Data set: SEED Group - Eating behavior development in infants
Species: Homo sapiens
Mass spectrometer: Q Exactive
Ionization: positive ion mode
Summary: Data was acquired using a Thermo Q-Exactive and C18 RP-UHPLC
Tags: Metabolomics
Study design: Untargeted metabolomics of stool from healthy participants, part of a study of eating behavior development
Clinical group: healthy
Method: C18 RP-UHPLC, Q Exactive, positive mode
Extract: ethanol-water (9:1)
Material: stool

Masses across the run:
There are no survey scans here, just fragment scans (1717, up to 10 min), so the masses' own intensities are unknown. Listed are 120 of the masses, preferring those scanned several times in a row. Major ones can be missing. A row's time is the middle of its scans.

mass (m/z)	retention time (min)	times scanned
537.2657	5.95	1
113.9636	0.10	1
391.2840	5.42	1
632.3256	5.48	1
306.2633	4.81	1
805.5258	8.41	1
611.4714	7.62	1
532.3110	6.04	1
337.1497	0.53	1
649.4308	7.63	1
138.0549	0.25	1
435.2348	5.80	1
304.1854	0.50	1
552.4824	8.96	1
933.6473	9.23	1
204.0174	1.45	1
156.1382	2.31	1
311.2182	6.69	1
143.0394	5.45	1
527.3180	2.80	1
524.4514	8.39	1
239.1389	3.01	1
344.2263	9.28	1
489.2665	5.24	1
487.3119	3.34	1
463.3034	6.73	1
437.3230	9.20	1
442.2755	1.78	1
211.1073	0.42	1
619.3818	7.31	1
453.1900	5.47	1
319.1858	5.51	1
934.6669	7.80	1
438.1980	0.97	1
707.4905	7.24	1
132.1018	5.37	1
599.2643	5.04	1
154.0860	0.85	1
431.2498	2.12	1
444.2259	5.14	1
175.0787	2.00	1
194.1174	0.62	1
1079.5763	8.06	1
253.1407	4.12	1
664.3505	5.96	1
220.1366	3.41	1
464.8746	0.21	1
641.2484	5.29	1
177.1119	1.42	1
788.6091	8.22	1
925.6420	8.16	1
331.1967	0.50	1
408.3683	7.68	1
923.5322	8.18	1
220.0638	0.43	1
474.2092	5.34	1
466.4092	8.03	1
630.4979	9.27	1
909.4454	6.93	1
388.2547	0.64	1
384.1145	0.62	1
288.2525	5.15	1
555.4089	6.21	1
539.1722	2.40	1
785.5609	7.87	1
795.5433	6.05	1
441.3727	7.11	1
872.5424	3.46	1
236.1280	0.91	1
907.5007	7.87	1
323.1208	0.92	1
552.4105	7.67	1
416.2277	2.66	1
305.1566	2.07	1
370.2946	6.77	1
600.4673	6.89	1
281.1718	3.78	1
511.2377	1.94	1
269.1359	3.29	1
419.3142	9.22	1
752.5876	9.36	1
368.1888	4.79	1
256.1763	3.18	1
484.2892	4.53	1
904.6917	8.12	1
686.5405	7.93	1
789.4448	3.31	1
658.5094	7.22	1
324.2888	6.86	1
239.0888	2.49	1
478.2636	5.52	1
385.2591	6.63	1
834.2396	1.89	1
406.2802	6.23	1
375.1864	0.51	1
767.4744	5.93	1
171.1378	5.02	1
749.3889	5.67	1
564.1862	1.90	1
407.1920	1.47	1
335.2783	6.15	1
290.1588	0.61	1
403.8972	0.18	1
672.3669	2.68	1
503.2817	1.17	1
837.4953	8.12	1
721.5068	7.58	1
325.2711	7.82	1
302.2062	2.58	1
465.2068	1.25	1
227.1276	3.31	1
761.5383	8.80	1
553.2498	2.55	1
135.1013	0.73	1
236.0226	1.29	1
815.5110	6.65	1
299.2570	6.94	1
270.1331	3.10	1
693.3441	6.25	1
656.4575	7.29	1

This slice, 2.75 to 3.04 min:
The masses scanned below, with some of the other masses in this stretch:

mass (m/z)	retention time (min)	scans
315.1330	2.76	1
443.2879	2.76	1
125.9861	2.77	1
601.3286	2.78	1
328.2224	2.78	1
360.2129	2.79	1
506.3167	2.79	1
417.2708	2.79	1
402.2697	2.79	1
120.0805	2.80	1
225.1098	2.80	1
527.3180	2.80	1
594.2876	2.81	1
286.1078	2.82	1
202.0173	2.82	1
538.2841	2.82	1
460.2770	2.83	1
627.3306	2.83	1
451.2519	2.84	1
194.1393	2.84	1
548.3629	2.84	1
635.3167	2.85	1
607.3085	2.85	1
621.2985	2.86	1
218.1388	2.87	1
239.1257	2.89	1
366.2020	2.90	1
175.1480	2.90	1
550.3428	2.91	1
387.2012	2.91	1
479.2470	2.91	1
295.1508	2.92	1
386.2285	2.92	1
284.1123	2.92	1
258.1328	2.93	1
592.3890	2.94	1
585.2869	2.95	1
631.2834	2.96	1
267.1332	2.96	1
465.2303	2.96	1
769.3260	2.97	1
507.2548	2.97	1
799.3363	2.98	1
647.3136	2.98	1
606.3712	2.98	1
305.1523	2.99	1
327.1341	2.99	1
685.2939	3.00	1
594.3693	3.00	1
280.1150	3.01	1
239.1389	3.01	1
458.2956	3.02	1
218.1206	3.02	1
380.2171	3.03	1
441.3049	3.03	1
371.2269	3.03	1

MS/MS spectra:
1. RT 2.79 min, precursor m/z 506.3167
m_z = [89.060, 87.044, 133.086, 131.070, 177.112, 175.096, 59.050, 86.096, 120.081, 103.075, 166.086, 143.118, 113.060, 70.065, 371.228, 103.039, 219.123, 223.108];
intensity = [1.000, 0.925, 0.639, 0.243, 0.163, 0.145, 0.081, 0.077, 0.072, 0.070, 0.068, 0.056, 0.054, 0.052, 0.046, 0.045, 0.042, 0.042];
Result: C21H48NO12+; most likely C21H44O12 as [M+NH4]+. No structure assigned. Likely class: Organooxygen compounds.
Annotated peaks:
59.050 C3H7O+
87.044 C4H7O2+
89.060 C4H9O2+
103.039 C4H7O3+
103.075 C5H11O2+
113.060 C6H9O2+
131.070 C6H11O3+
166.086 C9H12NO2+
175.096 C8H15O4+
177.112 C8H17O4+
219.123 C10H19O5+
371.228 C16H35O9+

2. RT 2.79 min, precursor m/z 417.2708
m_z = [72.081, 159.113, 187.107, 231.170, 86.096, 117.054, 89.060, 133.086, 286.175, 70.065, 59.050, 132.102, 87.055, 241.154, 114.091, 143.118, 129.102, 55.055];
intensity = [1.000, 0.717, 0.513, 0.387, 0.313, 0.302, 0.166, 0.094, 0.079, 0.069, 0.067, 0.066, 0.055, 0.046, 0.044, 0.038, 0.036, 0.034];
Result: C19H37N4O6+; most likely C19H36N4O6 as [M+H]+. No structure assigned.
Annotated peaks:
59.050 C3H7O+
70.065 C4H8N+
72.081 C4H10N+
86.096 C5H12N+
87.055 C3H7N2O+
89.060 C4H9O2+
114.091 C6H12NO+
117.054 C5H9O3+
132.102 C6H14NO2+
159.113 C7H15N2O2+
187.107 C8H15N2O3+
231.170 C11H23N2O3+
241.154 C12H21N2O3+
286.175 C13H24N3O4+

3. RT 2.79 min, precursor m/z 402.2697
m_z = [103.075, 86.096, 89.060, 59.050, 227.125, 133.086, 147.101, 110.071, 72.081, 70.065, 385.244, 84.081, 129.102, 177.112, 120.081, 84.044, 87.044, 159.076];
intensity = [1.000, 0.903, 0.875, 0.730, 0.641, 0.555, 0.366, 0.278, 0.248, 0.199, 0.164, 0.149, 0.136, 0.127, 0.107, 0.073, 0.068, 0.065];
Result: Composition C17H40NO9+; not identified further. Likely class: Organooxygen compounds.
Annotated peaks:
59.050 C3H7O+
87.044 C4H7O2+
89.060 C4H9O2+
103.075 C5H11O2+
147.101 C7H15O3+
177.112 C8H17O4+
385.244 C17H37O9+ (loss of NH3)

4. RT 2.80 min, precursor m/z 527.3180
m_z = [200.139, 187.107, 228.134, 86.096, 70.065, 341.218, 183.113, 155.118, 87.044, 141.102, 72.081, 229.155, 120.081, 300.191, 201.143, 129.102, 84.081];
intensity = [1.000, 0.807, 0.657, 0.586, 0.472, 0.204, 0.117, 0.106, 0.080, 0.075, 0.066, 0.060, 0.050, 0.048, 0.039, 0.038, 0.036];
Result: C24H43N6O7+; most likely C24H42N6O7 as [M+H]+. No structure assigned. Likely class: Polypeptides.
Annotated peaks:
70.065 C4H8N+
72.081 C4H10N+
86.096 C5H12N+
87.044 C4H7O2+
120.081 C8H10N+
141.102 C7H13N2O+
155.118 C8H15N2O+
183.113 C9H15N2O2+
187.107 C8H15N2O3+
200.139 C9H18N3O2+
228.134 C10H18N3O3+
229.155 C11H21N2O3+
300.191 C14H26N3O4+
341.218 C16H29N4O4+

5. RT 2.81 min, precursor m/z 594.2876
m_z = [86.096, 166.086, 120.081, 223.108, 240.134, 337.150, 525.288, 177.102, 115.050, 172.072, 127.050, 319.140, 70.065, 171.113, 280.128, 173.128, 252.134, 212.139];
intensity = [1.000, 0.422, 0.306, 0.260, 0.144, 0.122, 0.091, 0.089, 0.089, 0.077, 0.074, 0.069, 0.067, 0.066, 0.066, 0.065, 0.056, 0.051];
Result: Fragments with one fitting formula: 173.128 C8H17N2O2+, 172.072 C6H10N3O3+, 171.113 C8H15N2O2+, 127.050 C5H7N2O2+, 120.081 C8H10N+, 115.050 C4H7N2O2+, 86.096 C5H12N+, 70.065 C4H8N+.

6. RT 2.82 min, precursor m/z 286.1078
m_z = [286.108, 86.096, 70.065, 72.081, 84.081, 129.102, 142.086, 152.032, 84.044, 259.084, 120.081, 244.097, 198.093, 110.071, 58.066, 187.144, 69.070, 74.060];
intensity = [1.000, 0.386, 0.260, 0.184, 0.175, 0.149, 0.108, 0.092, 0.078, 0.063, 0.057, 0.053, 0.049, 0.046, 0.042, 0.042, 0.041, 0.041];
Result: Neutral losses: C2H2O to 244.097. Fragments with one fitting formula: 129.102 C6H13N2O+, 120.081 C8H10N+, 110.071 C5H8N3+, 86.096 C5H12N+, 84.081 C5H10N+, 84.044 C4H6NO+, 74.060 C3H8NO+, 72.081 C4H10N+, 70.065 C4H8N+, 69.070 C5H9+, 58.066 C3H8N+.

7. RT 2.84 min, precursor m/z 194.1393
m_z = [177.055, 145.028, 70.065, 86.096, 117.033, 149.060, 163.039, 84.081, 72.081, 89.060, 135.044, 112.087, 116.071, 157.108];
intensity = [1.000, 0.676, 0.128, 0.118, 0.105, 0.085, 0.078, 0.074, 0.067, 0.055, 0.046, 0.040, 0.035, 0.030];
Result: Fragments with one fitting formula: 89.060 C4H9O2+, 86.096 C5H12N+, 72.081 C4H10N+.

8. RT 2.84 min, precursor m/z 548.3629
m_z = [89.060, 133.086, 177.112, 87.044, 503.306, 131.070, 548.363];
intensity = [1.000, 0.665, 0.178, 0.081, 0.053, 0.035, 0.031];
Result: C24H54NO12+; most likely C24H50O12 as [M+NH4]+. No structure assigned. Likely class: Organooxygen compounds.
Chance of each structure for C24H50O12 [M+NH4]+:
CCOCCOCCOCCOCCOCCOCCOCCOCCOCCOCCOCCO (in silico) 13%
something else 87%
Annotated peaks:
87.044 C4H7O2+
89.060 C4H9O2+
177.112 C8H17O4+
503.306 C22H47O12+ (loss of C2H7N)
548.363 C24H54NO12+ (precursor)

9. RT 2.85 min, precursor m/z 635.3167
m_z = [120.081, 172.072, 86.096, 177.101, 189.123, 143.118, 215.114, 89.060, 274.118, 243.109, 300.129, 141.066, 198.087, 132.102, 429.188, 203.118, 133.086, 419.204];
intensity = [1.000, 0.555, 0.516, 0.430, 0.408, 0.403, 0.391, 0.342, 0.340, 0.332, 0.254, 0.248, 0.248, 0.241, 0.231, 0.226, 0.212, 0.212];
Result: C28H43N8O9+; most likely C28H42N8O9 as [M+H]+. No structure assigned. Likely class: Polypeptides.
Annotated peaks:
86.096 C5H12N+
89.060 C4H9O2+
120.081 C8H10N+
132.102 C6H14NO2+
141.066 C6H9N2O2+
143.118 C7H15N2O+
172.072 C6H10N3O3+
177.101 C10H13N2O+
189.123 C8H17N2O3+
198.087 C8H12N3O3+
203.118 C12H15N2O+
215.114 C8H15N4O3+
243.109 C9H15N4O4+
274.118 C14H16N3O3+

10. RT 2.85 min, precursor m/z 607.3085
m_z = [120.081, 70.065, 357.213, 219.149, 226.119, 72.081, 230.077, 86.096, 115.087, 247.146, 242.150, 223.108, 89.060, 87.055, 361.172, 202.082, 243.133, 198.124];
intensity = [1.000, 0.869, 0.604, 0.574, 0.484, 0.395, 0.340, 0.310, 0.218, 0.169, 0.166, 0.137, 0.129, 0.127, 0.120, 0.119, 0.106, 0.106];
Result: C28H43N6O9+; most likely C28H42N6O9 as [M+H]+. No structure assigned. Likely class: Polypeptides.
Annotated peaks:
70.065 C4H8N+
72.081 C4H10N+
86.096 C5H12N+
87.055 C3H7N2O+
89.060 C4H9O2+
115.087 C5H11N2O+
120.081 C8H10N+
198.124 C9H16N3O2+
202.082 C7H12N3O4+
219.149 C13H19N2O+
223.108 C11H15N2O3+
226.119 C10H16N3O3+
230.077 C8H12N3O5+
242.150 C11H20N3O3+
243.133 C11H19N2O4+
361.172 C14H25N4O7+

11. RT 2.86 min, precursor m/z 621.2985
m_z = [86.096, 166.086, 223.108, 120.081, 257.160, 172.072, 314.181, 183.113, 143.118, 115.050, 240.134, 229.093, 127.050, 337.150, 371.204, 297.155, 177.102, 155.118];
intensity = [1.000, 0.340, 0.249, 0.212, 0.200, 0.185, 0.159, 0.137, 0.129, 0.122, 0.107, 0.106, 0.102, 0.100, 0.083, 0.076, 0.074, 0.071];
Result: C27H41N8O9+; most likely C27H40N8O9 as [M+H]+. No structure assigned. Likely class: Polypeptides.
Chance of each structure for C27H40N8O9 [M+H]+:
CC(C)CC(NC(=O)CNC(=O)CNC(=O)CN)C(=O)NCC(=O)NCC(=O)NCC(=O)NC(Cc1ccccc1)C(=O)O (in silico) 11%
something else 89%
Annotated peaks:
86.096 C5H12N+
115.050 C4H7N2O2+
120.081 C8H10N+
127.050 C5H7N2O2+
143.118 C7H15N2O+
155.118 C8H15N2O+
166.086 C9H12NO2+
172.072 C6H10N3O3+
177.102 C10H13N2O+
183.113 C9H15N2O2+
223.108 C11H15N2O3+
229.093 C8H13N4O4+
240.134 C11H18N3O3+
257.160 C11H21N4O3+

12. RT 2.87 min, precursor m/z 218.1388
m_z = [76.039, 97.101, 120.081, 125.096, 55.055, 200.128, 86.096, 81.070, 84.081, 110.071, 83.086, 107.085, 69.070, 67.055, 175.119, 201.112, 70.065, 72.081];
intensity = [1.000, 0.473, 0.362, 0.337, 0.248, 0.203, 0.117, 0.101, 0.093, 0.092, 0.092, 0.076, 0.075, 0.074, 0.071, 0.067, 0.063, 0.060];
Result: Composition C10H20NO4+; not identified further. Likely class: Carboxylic acids and derivatives.
Annotated peaks:
55.055 C4H7+
67.055 C5H7+
69.070 C5H9+
70.065 C4H8N+
72.081 C4H10N+
76.039 C2H6NO2+
81.070 C6H9+
83.086 C6H11+
84.081 C5H10N+
86.096 C5H12N+
97.101 C7H13+
107.085 C8H11+
120.081 C8H10N+
125.096 C8H13O+ (loss of C2H7NO3)
200.128 C10H18NO3+ (loss of H2O)
201.112 C10H17O4+ (loss of NH3)

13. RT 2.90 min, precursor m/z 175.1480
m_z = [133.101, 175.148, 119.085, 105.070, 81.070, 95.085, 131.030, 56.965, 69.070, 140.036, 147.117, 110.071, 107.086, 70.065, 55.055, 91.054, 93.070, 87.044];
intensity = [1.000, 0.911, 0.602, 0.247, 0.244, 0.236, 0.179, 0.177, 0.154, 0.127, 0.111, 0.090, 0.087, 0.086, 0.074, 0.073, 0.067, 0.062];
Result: Composition C13H19+; not identified further.
Annotated peaks:
55.055 C4H7+
69.070 C5H9+
81.070 C6H9+ (loss of C7H10)
91.054 C7H7+ (loss of C6H12)
93.070 C7H9+ (loss of C6H10)
95.085 C7H11+ (loss of C6H8)
105.070 C8H9+ (loss of C5H10)
107.086 C8H11+ (loss of C5H8)
119.085 C9H11+ (loss of C4H8)
147.117 C11H15+ (loss of C2H4)
175.148 C13H19+ (precursor)

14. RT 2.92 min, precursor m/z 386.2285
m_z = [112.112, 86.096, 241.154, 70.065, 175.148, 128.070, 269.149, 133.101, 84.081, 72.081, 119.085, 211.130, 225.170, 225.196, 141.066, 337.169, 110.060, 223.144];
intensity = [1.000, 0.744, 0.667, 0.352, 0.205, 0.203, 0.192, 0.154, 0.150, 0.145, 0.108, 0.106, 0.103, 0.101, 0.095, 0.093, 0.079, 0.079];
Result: C18H32N3O6+; most likely C18H31N3O6 as [M+H]+. No structure assigned. Likely class: Carboxylic acids and derivatives. This scan alone may not settle the call.
Annotated peaks:
70.065 C4H8N+
72.081 C4H10N+
84.081 C5H10N+
86.096 C5H12N+
110.060 C6H8NO+
112.112 C7H14N+
119.085 C9H11+
128.070 C6H10NO2+
141.066 C6H9N2O2+
175.148 C13H19+
223.144 C12H19N2O2+
225.196 C13H25N2O+
241.154 C12H21N2O3+
269.149 C13H21N2O4+

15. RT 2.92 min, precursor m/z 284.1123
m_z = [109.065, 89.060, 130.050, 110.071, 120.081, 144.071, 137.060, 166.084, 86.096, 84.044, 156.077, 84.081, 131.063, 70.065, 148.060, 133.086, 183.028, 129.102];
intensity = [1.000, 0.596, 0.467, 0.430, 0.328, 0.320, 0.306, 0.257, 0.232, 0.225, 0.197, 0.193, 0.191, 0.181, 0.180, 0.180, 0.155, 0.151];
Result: Tentative composition C13H18NO6+.
Annotated peaks:
70.065 C4H8N+
84.044 C4H6NO+
84.081 C5H10N+
86.096 C5H12N+
89.060 C4H9O2+
109.065 C7H9O+
120.081 C8H10N+
130.050 C5H8NO3+
137.060 C8H9O2+
148.060 C5H10NO4+
183.028 C8H7O5+

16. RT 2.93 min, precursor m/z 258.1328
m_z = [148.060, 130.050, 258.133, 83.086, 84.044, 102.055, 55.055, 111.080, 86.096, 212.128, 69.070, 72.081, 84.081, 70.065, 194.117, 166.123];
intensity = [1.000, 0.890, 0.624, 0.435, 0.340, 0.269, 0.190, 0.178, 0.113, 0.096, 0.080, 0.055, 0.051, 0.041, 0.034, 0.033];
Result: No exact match. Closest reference: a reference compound, CCCC=CC(=O)NC(CCC(=O)O)C(=O)O ([M+H]+ 244.1179), shifted by +14.0157 (+CH2). That gives C12H19NO5 ([M+H]+). Suggests one more CH2 (methylated form or homolog). The link is tentative.
Annotated peaks:
69.070 C5H9+
70.065 C4H8N+
72.081 C4H10N+
83.086 C6H11+
84.044 C4H6NO+
84.081 C5H10N+
86.096 C5H12N+
102.055 C4H8NO2+
111.080 C7H11O+
130.050 C5H8NO3+
148.060 C5H10NO4+
166.123 C10H16NO+ (loss of C2H4O4)
194.117 C11H16NO2+ (loss of CH2O2 + H2O)
212.128 C11H18NO3+ (loss of CH2O2)
258.133 C12H20NO5+ (precursor)

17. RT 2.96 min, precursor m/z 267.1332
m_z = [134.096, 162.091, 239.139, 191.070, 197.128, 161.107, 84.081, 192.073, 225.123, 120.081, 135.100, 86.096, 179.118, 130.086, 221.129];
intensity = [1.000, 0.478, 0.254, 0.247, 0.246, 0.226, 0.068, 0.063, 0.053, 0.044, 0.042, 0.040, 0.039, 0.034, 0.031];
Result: C13H19N2O4+; most likely C13H18N2O4 as [M+H]+. No structure assigned. Likely class: Carboxylic acids and derivatives.
Chance of each structure for C13H18N2O4 [M+H]+:
CC(=O)NC(CCCCn1cccc1C=O)C(=O)O (in silico) 19%
something else 81%
Annotated peaks:
84.081 C5H10N+
86.096 C5H12N+
120.081 C8H10N+
134.096 C9H12N+
161.107 C10H13N2+
162.091 C10H12NO+
191.070 C11H11O3+ (loss of C2H8N2O)
197.128 C10H17N2O2+ (loss of C3H2O2)
225.123 C11H17N2O3+ (loss of C2H2O)
239.139 C12H19N2O3+ (loss of CO)

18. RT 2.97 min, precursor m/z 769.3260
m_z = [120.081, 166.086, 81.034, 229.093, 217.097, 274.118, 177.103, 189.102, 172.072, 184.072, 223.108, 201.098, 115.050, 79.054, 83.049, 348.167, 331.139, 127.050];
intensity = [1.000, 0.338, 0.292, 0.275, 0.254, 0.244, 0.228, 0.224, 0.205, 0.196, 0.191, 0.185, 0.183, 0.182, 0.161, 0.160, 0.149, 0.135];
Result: Fragments with one fitting formula: 172.072 C6H10N3O3+, 127.050 C5H7N2O2+, 120.081 C8H10N+, 115.050 C4H7N2O2+, 83.049 C5H7O+, 81.034 C5H5O+, 79.054 C6H7+.

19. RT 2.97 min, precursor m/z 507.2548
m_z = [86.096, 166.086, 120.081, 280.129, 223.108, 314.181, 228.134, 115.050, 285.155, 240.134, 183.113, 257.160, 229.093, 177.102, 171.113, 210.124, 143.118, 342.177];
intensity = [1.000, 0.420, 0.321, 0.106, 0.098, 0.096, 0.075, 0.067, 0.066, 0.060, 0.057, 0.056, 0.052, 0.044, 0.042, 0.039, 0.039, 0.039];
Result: C23H35N6O7+; most likely C23H34N6O7 as [M+H]+. No structure assigned. Likely class: Polypeptides.
Chance of each structure for C23H34N6O7 [M+H]+:
CC(C)CC(N)C(=O)NCC(=O)NCC(=O)NCC(=O)NCC(=O)NC(Cc1ccccc1)C(=O)O (in silico) 18%
something else 82%
Annotated peaks:
86.096 C5H12N+
115.050 C4H7N2O2+
120.081 C8H10N+
166.086 C9H12NO2+
171.113 C8H15N2O2+
177.102 C10H13N2O+
183.113 C9H15N2O2+
223.108 C11H15N2O3+
228.134 C10H18N3O3+
229.093 C8H13N4O4+
240.134 C11H18N3O3+
257.160 C11H21N4O3+
280.129 C13H18N3O4+
285.155 C12H21N4O4+
314.181 C13H24N5O4+

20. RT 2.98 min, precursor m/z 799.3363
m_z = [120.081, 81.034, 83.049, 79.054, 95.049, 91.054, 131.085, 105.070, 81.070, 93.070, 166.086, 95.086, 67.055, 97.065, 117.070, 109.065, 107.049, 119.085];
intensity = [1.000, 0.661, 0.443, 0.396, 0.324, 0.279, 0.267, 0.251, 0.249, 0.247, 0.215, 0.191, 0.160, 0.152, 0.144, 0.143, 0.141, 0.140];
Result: Fragments with one fitting formula: 131.085 C10H11+, 120.081 C8H10N+, 119.085 C9H11+, 117.070 C9H9+, 109.065 C7H9O+, 107.049 C7H7O+, 105.070 C8H9+, 97.065 C6H9O+, 95.086 C7H11+, 95.049 C6H7O+, 93.070 C7H9+, 91.054 C7H7+, 83.049 C5H7O+, 81.070 C6H9+, 81.034 C5H5O+, 79.054 C6H7+, 67.055 C5H7+.

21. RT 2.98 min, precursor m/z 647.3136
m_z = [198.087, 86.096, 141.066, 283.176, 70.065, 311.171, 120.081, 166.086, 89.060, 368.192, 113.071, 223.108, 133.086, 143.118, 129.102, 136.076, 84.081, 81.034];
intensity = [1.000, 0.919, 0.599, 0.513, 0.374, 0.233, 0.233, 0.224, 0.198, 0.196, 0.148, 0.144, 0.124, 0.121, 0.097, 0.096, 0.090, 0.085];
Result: Fragments with one fitting formula: 143.118 C7H15N2O+, 141.066 C6H9N2O2+, 136.076 C8H10NO+, 129.102 C6H13N2O+, 120.081 C8H10N+, 113.071 C5H9N2O+, 89.060 C4H9O2+, 86.096 C5H12N+, 84.081 C5H10N+, 81.034 C5H5O+, 70.065 C4H8N+.

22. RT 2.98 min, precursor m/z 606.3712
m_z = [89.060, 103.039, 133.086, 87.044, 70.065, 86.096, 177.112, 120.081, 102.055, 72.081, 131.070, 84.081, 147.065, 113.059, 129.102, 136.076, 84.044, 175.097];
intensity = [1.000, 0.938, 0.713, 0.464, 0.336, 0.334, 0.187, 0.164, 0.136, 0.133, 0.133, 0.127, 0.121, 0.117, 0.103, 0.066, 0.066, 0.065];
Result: Composition C26H56NO14+; not identified further.
Annotated peaks:
87.044 C4H7O2+
89.060 C4H9O2+
103.039 C4H7O3+
113.059 C6H9O2+
131.070 C6H11O3+
147.065 C6H11O4+
175.097 C8H15O4+
177.112 C8H17O4+

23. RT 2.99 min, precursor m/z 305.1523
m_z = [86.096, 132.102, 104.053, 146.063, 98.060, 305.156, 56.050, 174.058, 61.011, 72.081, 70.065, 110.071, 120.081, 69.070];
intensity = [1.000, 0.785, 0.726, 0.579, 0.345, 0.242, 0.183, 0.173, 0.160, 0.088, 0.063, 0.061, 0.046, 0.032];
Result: Tentatively N-acetyl-methionyl-leucine, CSCCC(NC(C)=O)C(=O)NC(CC(C)C)C(=O)O or a related isomer (C13H24N2O4S, [M+H]+). Likely class: Carboxylic acids and derivatives.
Chance of each structure for C13H24N2O4S [M+H]+:
N-acetyl-methionyl-leucine, CSCCC(NC(C)=O)C(=O)NC(CC(C)C)C(=O)O 42%
N-acetyl-methionyl-isoleucine, CCC(C)C(NC(=O)C(CCSC)NC(C)=O)C(=O)O 10%
something else 48%
Annotated peaks:
56.050 C3H6N+
61.011 C2H5S+
70.065 C4H8N+
72.081 C4H10N+
86.096 C5H12N+
98.060 C5H8NO+
104.053 C4H10NS+
120.081 C8H10N+
132.102 C6H14NO2+
146.063 C6H12NOS+
174.058 C7H12NO2S+
305.156 C13H25N2O4S+ (precursor)

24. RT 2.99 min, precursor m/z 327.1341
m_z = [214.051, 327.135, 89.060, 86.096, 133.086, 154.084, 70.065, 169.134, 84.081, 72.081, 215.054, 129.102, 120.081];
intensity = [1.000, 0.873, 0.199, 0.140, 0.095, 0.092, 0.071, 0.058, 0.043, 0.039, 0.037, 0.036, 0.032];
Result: Elutes with scan 23, and the two masses fit one molecule, C13H24N2O4S, as [M+H]+ there and [M+Na]+ here. So this ion is probably C13H24N2NaO4S+.
Chance of each structure for C13H24N2O4S [M+Na]+:
N-acetyl-methionyl-isoleucine, CCC(C)C(NC(=O)C(CCSC)NC(C)=O)C(=O)O 16%
something else 84%
Annotated peaks:
70.065 C4H8N+
84.081 C5H10N+
86.096 C5H12N+
89.060 C4H9O2+
154.084 C6H13NNaO2+
169.134 C9H17N2O+
214.051 C7H13NNaO3S+
327.135 C13H24N2NaO4S+ (precursor)

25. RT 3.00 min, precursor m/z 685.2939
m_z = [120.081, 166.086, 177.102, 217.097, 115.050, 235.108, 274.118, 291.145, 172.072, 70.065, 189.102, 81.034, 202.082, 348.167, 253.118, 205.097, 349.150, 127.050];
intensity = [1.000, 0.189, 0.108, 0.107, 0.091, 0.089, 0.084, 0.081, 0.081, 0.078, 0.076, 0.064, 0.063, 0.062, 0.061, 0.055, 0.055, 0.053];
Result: Fragments with one fitting formula: 172.072 C6H10N3O3+, 127.050 C5H7N2O2+, 120.081 C8H10N+, 115.050 C4H7N2O2+, 81.034 C5H5O+, 70.065 C4H8N+.

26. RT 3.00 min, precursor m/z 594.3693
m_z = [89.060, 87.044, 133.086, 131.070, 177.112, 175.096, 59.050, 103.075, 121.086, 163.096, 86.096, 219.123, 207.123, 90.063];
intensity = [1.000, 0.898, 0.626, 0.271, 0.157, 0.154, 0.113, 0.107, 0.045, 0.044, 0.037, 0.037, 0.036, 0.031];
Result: C25H56NO14+; most likely C25H52O14 as [M+NH4]+. No structure assigned.
Annotated peaks:
59.050 C3H7O+
87.044 C4H7O2+
89.060 C4H9O2+
103.075 C5H11O2+
121.086 C5H13O3+
131.070 C6H11O3+
163.096 C7H15O4+
175.096 C8H15O4+
177.112 C8H17O4+

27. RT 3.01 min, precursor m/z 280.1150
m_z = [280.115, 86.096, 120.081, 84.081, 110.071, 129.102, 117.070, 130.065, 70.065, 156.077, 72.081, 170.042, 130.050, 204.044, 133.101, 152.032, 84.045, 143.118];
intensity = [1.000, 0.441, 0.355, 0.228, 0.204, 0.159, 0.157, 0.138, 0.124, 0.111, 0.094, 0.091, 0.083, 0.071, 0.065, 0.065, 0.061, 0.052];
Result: Elutes with scan 16, and together they fit one molecule, C12H19NO5, as [M+H]+ there and [M+Na]+ here. So this ion is probably C12H19NNaO5+.
Annotated peaks:
70.065 C4H8N+
72.081 C4H10N+
84.045 C4H6NO+
84.081 C5H10N+
86.096 C5H12N+
117.070 C9H9+
120.081 C8H10N+
130.050 C5H8NO3+
130.065 C9H8N+
152.032 C5H7NNaO3+
170.042 C5H9NNaO4+
280.115 C12H19NNaO5+ (precursor)

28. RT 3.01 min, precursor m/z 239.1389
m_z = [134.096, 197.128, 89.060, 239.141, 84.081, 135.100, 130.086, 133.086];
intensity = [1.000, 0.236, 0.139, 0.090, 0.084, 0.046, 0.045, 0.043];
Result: Tentative composition C12H19N2O3+. Likely class: Carboxylic acids and derivatives.
Annotated peaks:
84.081 C5H10N+
130.086 C6H12NO2+
134.096 C9H12N+
197.128 C10H17N2O2+ (loss of C2H2O)
239.141 C12H19N2O3+ (precursor)

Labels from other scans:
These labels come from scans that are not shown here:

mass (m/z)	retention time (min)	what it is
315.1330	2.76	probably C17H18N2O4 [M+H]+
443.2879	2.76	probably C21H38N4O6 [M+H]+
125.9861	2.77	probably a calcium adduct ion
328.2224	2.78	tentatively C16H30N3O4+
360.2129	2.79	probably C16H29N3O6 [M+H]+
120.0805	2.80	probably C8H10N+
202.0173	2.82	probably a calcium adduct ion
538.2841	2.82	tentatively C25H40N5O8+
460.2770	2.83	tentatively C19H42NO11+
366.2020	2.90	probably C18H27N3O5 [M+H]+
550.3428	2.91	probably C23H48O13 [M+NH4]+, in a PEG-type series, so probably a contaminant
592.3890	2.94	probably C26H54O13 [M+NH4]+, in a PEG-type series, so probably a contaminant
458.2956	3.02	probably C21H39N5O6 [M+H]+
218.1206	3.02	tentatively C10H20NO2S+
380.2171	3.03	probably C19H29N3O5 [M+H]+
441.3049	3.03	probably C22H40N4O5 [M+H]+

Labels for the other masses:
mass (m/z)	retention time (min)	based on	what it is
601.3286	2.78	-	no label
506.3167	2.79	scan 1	probably C21H44O12 [M+NH4]+, in a PEG-type series, so probably a contaminant
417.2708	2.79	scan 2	probably C19H36N4O6 [M+H]+
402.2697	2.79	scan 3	C17H40NO9+
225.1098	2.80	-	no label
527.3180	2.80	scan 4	probably C24H42N6O7 [M+H]+
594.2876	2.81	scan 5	no label
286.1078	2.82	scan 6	no label
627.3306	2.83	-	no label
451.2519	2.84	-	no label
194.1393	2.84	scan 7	no label
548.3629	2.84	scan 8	probably C24H50O12 [M+NH4]+, in a PEG-type series, so probably a contaminant
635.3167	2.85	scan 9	probably C28H42N8O9 [M+H]+
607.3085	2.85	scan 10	probably C28H42N6O9 [M+H]+
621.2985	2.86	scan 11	probably C27H40N8O9 [M+H]+
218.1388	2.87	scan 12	C10H20NO4+
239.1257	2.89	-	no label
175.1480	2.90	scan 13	C13H19+
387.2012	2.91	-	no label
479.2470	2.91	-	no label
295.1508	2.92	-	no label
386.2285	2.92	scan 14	probably C18H31N3O6 [M+H]+
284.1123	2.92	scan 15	tentatively C13H18NO6+
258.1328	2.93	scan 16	probably C12H19NO5 [M+H]+
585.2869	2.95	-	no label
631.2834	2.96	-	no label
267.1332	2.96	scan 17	probably C13H18N2O4 [M+H]+
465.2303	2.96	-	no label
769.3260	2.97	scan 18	no label
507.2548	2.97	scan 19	probably C23H34N6O7 [M+H]+
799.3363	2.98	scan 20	no label
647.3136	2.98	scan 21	no label
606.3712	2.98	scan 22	C26H56NO14+, in a PEG-type series, so probably a contaminant
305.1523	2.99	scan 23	tentatively N-acetyl-methionyl-leucine or an isomer, C13H24N2O4S [M+H]+
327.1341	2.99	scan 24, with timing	probably [M+Na]+ of the molecule that gives 305.1523 (tentatively N-acetyl-methionyl-leucine or an isomer)
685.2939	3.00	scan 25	no label
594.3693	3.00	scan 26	probably C25H52O14 [M+NH4]+, in a PEG-type series, so probably a contaminant
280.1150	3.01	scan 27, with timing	probably [M+Na]+ of the molecule that gives 258.1328 (C12H19NO5)
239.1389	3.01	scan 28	tentatively C12H19N2O3+
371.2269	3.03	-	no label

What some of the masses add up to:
- At 2.93 min, 2 masses probably come from one molecule, C12H19NO5: 258.1328 [M+H]+ and 280.1150 [M+Na]+.
- At 2.99 min, 2 masses probably come from one molecule, tentatively N-acetyl-methionyl-leucine or an isomer (C13H24N2O4S): 305.1523 [M+H]+ and 327.1341 [M+Na]+.